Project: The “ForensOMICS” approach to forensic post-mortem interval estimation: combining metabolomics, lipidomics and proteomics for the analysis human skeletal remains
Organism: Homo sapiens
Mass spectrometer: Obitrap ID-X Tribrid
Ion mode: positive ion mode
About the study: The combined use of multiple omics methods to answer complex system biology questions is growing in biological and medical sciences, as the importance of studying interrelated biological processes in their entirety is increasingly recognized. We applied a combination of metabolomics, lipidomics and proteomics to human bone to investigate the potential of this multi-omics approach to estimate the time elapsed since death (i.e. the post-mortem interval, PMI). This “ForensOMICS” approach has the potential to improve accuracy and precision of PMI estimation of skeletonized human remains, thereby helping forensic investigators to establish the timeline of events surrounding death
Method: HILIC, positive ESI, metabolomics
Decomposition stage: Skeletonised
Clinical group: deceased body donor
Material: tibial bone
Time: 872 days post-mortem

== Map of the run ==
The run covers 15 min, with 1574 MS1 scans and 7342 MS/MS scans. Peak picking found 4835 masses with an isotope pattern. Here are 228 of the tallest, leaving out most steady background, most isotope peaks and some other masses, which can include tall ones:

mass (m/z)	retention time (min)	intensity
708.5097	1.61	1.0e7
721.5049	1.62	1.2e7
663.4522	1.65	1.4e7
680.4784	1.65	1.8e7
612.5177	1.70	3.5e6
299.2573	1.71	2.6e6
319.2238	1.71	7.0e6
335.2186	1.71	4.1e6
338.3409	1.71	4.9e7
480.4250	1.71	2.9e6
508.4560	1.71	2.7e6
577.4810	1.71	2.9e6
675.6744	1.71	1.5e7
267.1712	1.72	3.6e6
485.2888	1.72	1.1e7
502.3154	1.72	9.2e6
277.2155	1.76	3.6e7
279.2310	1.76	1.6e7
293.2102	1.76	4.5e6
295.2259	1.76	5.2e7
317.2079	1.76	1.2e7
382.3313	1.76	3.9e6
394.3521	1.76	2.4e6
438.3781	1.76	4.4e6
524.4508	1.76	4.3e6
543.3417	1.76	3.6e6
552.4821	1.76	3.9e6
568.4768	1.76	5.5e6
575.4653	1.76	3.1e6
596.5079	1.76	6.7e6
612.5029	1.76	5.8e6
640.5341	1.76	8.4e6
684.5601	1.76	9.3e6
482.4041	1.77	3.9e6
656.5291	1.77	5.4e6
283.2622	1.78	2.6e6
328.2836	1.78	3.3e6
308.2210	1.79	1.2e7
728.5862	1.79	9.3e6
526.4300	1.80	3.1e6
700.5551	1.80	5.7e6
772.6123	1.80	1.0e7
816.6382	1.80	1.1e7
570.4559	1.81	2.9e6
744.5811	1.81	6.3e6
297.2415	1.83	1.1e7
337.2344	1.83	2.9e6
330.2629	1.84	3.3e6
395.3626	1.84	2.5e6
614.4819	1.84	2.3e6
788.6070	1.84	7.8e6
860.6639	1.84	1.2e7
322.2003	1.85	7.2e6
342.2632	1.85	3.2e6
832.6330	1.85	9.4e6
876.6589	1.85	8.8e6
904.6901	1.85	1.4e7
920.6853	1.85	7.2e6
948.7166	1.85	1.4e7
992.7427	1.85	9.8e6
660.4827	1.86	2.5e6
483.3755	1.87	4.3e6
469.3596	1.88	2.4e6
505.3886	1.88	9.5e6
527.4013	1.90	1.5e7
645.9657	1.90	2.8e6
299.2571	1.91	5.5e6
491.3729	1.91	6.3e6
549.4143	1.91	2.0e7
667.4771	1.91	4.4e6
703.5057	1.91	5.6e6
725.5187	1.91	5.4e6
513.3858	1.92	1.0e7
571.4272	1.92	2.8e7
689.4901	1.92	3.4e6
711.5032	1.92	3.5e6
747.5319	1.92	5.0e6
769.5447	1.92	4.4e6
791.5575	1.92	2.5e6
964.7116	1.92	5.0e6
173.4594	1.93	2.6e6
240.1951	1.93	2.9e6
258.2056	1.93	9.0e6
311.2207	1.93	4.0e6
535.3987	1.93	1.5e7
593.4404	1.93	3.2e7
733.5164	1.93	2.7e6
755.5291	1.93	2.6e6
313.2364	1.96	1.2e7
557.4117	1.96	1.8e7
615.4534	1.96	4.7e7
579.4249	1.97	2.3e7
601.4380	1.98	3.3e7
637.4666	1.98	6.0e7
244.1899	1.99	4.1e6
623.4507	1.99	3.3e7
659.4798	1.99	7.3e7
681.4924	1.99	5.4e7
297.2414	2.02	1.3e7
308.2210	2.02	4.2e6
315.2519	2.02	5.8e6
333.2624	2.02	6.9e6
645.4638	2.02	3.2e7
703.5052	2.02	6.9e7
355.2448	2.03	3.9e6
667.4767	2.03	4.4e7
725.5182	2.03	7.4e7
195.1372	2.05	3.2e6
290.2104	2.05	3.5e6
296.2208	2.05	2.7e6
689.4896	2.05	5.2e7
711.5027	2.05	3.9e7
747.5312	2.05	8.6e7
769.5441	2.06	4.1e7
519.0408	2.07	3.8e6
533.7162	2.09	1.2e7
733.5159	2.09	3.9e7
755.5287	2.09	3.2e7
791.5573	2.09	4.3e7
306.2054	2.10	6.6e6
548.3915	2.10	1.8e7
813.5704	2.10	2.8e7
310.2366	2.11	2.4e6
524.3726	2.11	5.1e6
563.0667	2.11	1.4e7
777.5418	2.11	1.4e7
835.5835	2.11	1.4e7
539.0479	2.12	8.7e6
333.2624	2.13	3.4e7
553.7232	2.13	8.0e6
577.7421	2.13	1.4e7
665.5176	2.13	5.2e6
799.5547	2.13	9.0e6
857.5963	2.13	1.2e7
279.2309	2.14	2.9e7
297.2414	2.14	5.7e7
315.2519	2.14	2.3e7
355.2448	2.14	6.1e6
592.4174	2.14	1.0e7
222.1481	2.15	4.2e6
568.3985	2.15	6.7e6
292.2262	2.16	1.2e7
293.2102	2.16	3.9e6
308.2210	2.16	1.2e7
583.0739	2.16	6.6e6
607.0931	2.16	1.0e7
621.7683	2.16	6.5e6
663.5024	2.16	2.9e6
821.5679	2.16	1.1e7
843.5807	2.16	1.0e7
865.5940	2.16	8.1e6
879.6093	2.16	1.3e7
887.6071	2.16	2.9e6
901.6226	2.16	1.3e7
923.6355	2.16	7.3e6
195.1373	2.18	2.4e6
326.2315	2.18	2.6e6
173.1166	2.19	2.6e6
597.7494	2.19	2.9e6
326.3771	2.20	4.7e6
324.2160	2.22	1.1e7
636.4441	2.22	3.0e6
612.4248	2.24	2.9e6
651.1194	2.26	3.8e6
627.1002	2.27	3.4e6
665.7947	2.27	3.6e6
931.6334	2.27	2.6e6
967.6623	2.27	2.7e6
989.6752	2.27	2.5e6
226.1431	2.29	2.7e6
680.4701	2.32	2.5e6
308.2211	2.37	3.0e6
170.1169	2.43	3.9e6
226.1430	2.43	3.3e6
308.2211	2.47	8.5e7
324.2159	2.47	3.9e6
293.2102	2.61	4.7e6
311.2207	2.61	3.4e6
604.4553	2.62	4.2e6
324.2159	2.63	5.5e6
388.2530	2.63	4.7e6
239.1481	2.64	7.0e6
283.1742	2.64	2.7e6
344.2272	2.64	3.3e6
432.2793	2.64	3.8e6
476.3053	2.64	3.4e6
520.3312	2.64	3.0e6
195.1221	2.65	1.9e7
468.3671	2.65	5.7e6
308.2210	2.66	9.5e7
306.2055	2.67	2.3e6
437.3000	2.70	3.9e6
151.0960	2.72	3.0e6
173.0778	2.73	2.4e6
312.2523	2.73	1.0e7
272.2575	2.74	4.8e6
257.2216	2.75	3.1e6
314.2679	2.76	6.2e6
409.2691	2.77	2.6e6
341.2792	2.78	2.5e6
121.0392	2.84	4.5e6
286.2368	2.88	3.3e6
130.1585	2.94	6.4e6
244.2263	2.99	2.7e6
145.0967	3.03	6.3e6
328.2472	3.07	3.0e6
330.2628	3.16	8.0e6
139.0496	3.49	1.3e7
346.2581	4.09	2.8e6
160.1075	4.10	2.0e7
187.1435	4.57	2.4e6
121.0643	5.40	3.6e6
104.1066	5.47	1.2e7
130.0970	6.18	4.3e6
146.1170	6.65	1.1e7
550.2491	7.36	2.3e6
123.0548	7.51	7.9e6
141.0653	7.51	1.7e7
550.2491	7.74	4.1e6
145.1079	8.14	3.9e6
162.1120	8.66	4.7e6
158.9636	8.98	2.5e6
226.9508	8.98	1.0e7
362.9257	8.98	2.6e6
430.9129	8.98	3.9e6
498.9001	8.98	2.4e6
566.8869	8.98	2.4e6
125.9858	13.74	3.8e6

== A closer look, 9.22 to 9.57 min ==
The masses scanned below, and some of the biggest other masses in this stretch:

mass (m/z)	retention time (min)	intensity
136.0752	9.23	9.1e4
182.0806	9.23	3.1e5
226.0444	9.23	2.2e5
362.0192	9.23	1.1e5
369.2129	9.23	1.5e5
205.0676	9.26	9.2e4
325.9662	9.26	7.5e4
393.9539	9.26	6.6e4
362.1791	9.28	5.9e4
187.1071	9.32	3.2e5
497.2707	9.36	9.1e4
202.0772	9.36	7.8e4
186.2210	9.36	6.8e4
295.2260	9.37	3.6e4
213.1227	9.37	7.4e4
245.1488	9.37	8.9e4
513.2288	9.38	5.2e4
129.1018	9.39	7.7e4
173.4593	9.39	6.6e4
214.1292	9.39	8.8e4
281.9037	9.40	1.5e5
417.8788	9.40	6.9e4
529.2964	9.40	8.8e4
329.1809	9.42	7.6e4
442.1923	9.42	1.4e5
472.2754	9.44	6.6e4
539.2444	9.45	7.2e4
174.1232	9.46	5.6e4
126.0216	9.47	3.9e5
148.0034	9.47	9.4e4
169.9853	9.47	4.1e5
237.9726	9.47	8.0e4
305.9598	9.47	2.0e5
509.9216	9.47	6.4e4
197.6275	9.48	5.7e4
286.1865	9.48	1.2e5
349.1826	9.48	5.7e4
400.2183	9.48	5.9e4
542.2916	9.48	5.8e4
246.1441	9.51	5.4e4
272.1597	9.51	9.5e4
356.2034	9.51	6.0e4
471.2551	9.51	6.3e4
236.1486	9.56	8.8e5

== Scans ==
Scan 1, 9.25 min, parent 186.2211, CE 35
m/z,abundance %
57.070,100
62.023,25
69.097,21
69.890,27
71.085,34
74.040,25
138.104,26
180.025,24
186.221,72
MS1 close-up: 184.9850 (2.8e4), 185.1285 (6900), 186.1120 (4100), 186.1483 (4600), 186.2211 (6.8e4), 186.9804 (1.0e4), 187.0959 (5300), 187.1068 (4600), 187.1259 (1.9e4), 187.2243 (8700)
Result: Composition C12H28N+; not identified further.

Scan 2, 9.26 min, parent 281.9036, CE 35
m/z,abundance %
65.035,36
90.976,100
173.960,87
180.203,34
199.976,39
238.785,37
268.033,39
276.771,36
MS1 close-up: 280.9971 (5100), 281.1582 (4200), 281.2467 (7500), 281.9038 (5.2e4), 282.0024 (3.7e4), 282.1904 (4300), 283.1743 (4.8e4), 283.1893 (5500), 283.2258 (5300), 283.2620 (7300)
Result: Reads as inorganic or metal-containing ion. Confidence 0.65.

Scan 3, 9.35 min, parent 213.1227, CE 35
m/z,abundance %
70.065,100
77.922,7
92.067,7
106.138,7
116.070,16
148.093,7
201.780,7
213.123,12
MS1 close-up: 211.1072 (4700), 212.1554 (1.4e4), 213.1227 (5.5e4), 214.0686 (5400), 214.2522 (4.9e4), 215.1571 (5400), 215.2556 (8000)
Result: C10H17N2O3+; most likely C10H16N2O3 as [M+H]+. No structure assigned. Confidence 0.73. Class: Carboxylic acids and derivatives.
Peak assignments: 70.065 C4H8N+; 116.070 C5H10NO2+ (loss of C5H7NO); 213.123 precursor
Structure candidates for C10H16N2O3 [M+H]+, most likely first: Pro-Pro, O=C(O)C1CCCN1C(=O)C1CCCN1: 0.27; other: 0.73

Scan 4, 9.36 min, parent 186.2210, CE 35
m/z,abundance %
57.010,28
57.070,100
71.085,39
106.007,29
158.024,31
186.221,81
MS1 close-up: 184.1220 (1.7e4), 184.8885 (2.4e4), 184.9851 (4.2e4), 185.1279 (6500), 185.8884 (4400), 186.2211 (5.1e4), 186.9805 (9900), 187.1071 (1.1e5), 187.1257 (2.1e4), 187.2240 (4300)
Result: Composition C12H28N+; not identified further. Confidence 1.00. Class: Organonitrogen compounds.
Peak assignments: 57.070 C4H9+; 71.085 C5H11+; 186.221 precursor

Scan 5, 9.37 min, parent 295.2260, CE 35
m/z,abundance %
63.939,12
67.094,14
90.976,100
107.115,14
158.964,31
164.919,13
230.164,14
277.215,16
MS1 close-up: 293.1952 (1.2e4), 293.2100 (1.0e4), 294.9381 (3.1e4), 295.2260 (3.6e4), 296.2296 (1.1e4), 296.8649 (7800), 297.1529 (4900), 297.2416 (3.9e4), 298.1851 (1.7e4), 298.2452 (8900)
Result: Best ion formula, uncertain: C18H31O3+. This scan alone may not settle the call. Much of the strong signal is not assigned to this ion.

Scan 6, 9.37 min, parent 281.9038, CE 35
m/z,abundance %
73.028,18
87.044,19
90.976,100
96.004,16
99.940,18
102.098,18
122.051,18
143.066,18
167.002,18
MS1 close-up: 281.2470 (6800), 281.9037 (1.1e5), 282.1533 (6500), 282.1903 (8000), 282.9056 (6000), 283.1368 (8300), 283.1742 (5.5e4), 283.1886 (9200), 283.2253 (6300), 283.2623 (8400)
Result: No formula scored well. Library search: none.

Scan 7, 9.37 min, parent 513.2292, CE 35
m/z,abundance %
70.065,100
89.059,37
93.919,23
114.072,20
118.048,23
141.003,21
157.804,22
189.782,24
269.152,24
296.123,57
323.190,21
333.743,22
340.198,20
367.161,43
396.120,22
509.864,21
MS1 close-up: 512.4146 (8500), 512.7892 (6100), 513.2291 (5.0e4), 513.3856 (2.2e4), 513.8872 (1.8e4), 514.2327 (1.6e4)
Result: No formula scored well. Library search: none.

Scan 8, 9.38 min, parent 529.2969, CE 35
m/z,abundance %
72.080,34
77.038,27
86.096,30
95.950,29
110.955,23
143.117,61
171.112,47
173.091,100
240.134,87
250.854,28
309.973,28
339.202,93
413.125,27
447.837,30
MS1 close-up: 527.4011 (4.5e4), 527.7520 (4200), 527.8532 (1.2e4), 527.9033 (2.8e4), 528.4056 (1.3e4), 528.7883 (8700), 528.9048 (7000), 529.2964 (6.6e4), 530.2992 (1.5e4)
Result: C23H41N6O8+; most likely C23H40N6O8 as [M+H]+. No structure assigned. Confidence 0.81.
Peak assignments: 72.080 C4H10N+; 77.038 C6H5+; 86.096 C5H12N+; 143.117 C7H15N2O+; 171.112 C8H15N2O2+; 173.091 C7H13N2O3+; 240.134 C11H18N3O3+; 339.202 C18H29NO5+•

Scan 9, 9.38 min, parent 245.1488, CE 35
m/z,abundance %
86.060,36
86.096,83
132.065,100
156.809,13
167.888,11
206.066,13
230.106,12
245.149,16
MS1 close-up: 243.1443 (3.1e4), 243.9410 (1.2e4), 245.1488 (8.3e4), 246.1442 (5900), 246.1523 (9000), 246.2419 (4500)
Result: [M+H]+ of C11H20N2O4; a weak lead is CC(C)CC(N)C(=O)N1CC(O)CC1C(=O)O or something close to it. Confidence 0.69. Class: Carboxylic acids and derivatives.
Peak assignments: 86.060 C4H8NO+; 86.096 C5H12N+; 132.065 C5H10NO3+; 245.149 precursor

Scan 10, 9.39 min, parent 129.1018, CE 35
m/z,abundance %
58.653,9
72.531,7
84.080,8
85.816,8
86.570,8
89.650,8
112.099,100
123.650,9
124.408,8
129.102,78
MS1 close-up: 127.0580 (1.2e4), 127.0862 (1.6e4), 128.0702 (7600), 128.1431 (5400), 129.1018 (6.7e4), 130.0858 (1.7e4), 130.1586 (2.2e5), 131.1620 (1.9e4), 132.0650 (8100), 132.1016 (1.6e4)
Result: Composition C6H13N2O+; not identified further. Confidence 1.00.
Peak assignments: 84.080 C5H10N+ (loss of CH3NO); 129.102 precursor
Structure candidates for C6H12N2O [M+H]+, most likely first: CCC1=NCCCN1O: 0.07; 1-ethyl-3-hydroxy-2-methyl-2H-imidazole, CCN1C=CN(O)C1C: 0.06; 1-oxido-4-aza-1-azoniabicyclo[2.2.2]octane, [O-][N+]12CCN(CC1)CC2: 0.05; CCN1CCCC1=NO (in silico): 0.05; other: 0.77

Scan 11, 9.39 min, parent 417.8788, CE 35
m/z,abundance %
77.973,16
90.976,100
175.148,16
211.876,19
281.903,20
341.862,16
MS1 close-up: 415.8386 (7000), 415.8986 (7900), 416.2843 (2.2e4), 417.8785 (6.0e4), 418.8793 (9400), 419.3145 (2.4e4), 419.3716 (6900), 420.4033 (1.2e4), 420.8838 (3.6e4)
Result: Reads as inorganic or metal-containing ion. Confidence 0.65.

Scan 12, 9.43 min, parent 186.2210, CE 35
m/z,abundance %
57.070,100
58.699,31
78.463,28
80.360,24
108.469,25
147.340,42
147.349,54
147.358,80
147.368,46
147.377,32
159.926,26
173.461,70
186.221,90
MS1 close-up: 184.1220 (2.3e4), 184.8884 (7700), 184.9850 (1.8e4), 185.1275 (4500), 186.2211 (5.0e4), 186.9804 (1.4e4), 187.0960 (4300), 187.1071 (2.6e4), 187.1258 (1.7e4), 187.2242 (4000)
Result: Composition C12H28N+; not identified further. This scan alone may not settle the call. Much of the strong signal is not assigned to this ion.

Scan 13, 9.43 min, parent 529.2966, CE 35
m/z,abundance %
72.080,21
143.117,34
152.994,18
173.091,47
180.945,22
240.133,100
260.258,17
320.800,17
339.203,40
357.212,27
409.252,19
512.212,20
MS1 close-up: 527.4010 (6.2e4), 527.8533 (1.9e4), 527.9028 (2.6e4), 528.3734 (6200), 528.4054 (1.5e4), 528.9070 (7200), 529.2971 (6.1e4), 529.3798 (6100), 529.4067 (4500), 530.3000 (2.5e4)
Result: C23H41N6O8+; most likely C23H40N6O8 as [M+H]+. No structure assigned. Confidence 0.80.
Peak assignments: 72.080 C4H10N+; 143.117 C7H15N2O+; 173.091 C7H13N2O3+; 240.133 C11H18N3O3+; 260.258 C15H34NO2+; 339.203 C18H29NO5+•; 357.212 C16H29N4O5+; 409.252 C18H37N2O8+

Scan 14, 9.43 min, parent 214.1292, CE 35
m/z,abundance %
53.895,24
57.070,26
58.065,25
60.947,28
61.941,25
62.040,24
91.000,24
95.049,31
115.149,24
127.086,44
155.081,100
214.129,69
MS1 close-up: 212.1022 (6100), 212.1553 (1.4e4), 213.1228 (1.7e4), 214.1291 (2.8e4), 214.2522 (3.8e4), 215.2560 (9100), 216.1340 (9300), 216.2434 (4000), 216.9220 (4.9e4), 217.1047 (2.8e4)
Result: C8H16N5O2+; most likely C8H15N5O2 as [M+H]+. No structure assigned. This scan alone may not settle the call. Confidence 0.92. The spectrum may be mixed.
Peak assignments: 57.070 C4H9+; 58.065 C3H8N+; 127.086 C6H11N2O+ (loss of C2H5N3O); 155.081 C7H11N2O2+ (loss of CH5N3); 214.129 precursor
Structure candidates for C8H15N5O2 [M+H]+, most likely first: 2-[3-[(2S)-3,6-dioxopiperazin-2-yl]propyl]guanidine, NC(N)=NCCCC1NC(=O)CNC1=O: 0.43; other: 0.57

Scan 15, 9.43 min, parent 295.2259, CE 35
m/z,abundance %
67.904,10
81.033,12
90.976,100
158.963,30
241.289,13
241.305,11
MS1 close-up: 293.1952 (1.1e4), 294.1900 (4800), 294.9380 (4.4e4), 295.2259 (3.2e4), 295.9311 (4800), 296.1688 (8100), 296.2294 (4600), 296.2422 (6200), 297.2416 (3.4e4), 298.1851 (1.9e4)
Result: Best ion formula, uncertain: C18H31O3+. This scan alone may not settle the call. Much of the strong signal is not assigned to this ion. The spectrum may be mixed.

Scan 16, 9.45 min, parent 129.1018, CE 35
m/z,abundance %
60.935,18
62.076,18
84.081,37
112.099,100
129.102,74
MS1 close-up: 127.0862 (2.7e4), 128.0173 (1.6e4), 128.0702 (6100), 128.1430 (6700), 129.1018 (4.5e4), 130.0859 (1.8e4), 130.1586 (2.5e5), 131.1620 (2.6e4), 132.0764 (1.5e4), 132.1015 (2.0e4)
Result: C6H13N2O+; most likely C6H12N2O as [M+H]+. No structure assigned. Confidence 0.78.
Peak assignments: 84.081 C5H10N+ (loss of CH3NO); 129.102 precursor

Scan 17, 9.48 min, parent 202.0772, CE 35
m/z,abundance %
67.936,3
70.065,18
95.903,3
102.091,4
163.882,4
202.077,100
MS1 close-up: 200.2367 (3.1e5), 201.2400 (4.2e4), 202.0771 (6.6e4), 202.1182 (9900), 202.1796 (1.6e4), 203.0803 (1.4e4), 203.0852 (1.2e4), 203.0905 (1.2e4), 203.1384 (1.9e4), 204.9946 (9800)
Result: No formula scored well. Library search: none.

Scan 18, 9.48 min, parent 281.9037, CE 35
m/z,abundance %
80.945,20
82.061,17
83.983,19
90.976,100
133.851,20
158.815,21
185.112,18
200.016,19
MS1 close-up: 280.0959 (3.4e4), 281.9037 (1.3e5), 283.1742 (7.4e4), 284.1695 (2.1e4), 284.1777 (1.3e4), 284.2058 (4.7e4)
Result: Reads as inorganic or metal-containing ion. Confidence 0.65.

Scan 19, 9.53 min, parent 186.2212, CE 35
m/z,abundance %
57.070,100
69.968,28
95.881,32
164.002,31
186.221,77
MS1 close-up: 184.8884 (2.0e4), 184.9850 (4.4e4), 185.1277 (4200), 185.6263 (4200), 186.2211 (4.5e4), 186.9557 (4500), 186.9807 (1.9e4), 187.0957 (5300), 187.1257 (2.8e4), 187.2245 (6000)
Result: Composition C12H28N+; not identified further. Confidence 1.00. Class: Organonitrogen compounds.
Peak assignments: 57.070 C4H9+; 186.221 precursor

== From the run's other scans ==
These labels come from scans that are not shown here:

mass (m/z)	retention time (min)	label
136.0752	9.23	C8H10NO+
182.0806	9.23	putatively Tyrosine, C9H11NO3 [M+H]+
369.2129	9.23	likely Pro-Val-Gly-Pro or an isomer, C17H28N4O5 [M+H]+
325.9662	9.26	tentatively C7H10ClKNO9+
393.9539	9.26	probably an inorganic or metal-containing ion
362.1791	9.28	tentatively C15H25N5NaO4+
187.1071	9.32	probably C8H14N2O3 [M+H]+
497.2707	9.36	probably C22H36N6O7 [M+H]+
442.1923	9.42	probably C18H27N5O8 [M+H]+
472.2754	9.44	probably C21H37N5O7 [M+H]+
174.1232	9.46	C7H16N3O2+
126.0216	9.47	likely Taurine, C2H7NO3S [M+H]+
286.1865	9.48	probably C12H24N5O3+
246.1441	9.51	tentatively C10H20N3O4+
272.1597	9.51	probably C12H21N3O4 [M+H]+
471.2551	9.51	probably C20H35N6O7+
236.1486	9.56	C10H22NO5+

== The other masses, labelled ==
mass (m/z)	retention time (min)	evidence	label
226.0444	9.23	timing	probably [M+2Na-H]+ of the molecule that gives 182.0806 (putatively Tyrosine)
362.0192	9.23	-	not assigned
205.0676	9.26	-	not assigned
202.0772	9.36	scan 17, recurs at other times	not assigned (perhaps background, or a peak's tail)
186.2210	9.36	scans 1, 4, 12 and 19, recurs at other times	probably C12H28N+ (perhaps background, or a peak's tail)
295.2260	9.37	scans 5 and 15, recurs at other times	tentatively C18H31O3+ (the spectrum may be mixed) (perhaps background, or a peak's tail)
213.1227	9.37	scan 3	probably C10H16N2O3 [M+H]+
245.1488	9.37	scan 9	tentatively CC(C)CC(N)C(=O)N1CC(O)CC1C(=O)O or an isomer, C11H20N2O4 [M+H]+
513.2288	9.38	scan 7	not assigned
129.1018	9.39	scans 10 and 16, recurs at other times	probably C6H12N2O [M+H]+ (perhaps background, or a peak's tail)
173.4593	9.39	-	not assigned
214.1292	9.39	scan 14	probably C8H15N5O2 [M+H]+ (the spectrum may be mixed)
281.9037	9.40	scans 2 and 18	probably an inorganic or metal-containing ion
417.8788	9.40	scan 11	probably an inorganic or metal-containing ion
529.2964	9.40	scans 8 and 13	probably C23H40N6O8 [M+H]+
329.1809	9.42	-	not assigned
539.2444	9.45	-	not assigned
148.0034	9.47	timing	probably [M+Na]+ of the molecule that gives 126.0216 (likely Taurine)
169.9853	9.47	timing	probably [M+2Na-H]+ of the molecule that gives 126.0216 (likely Taurine)
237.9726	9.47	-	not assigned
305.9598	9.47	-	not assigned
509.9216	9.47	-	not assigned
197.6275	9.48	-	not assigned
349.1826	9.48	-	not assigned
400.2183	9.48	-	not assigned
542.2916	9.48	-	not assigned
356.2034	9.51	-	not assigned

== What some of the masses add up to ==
- At 9.23 min, 2 masses probably come from one molecule, putatively Tyrosine (C9H11NO3): 182.0806 [M+H]+ and 226.0444 [M+2Na-H]+.
- At 9.47 min, 3 masses probably come from one molecule, likely Taurine (C2H7NO3S): 126.0216 [M+H]+, 148.0034 [M+Na]+ and 169.9853 [M+2Na-H]+.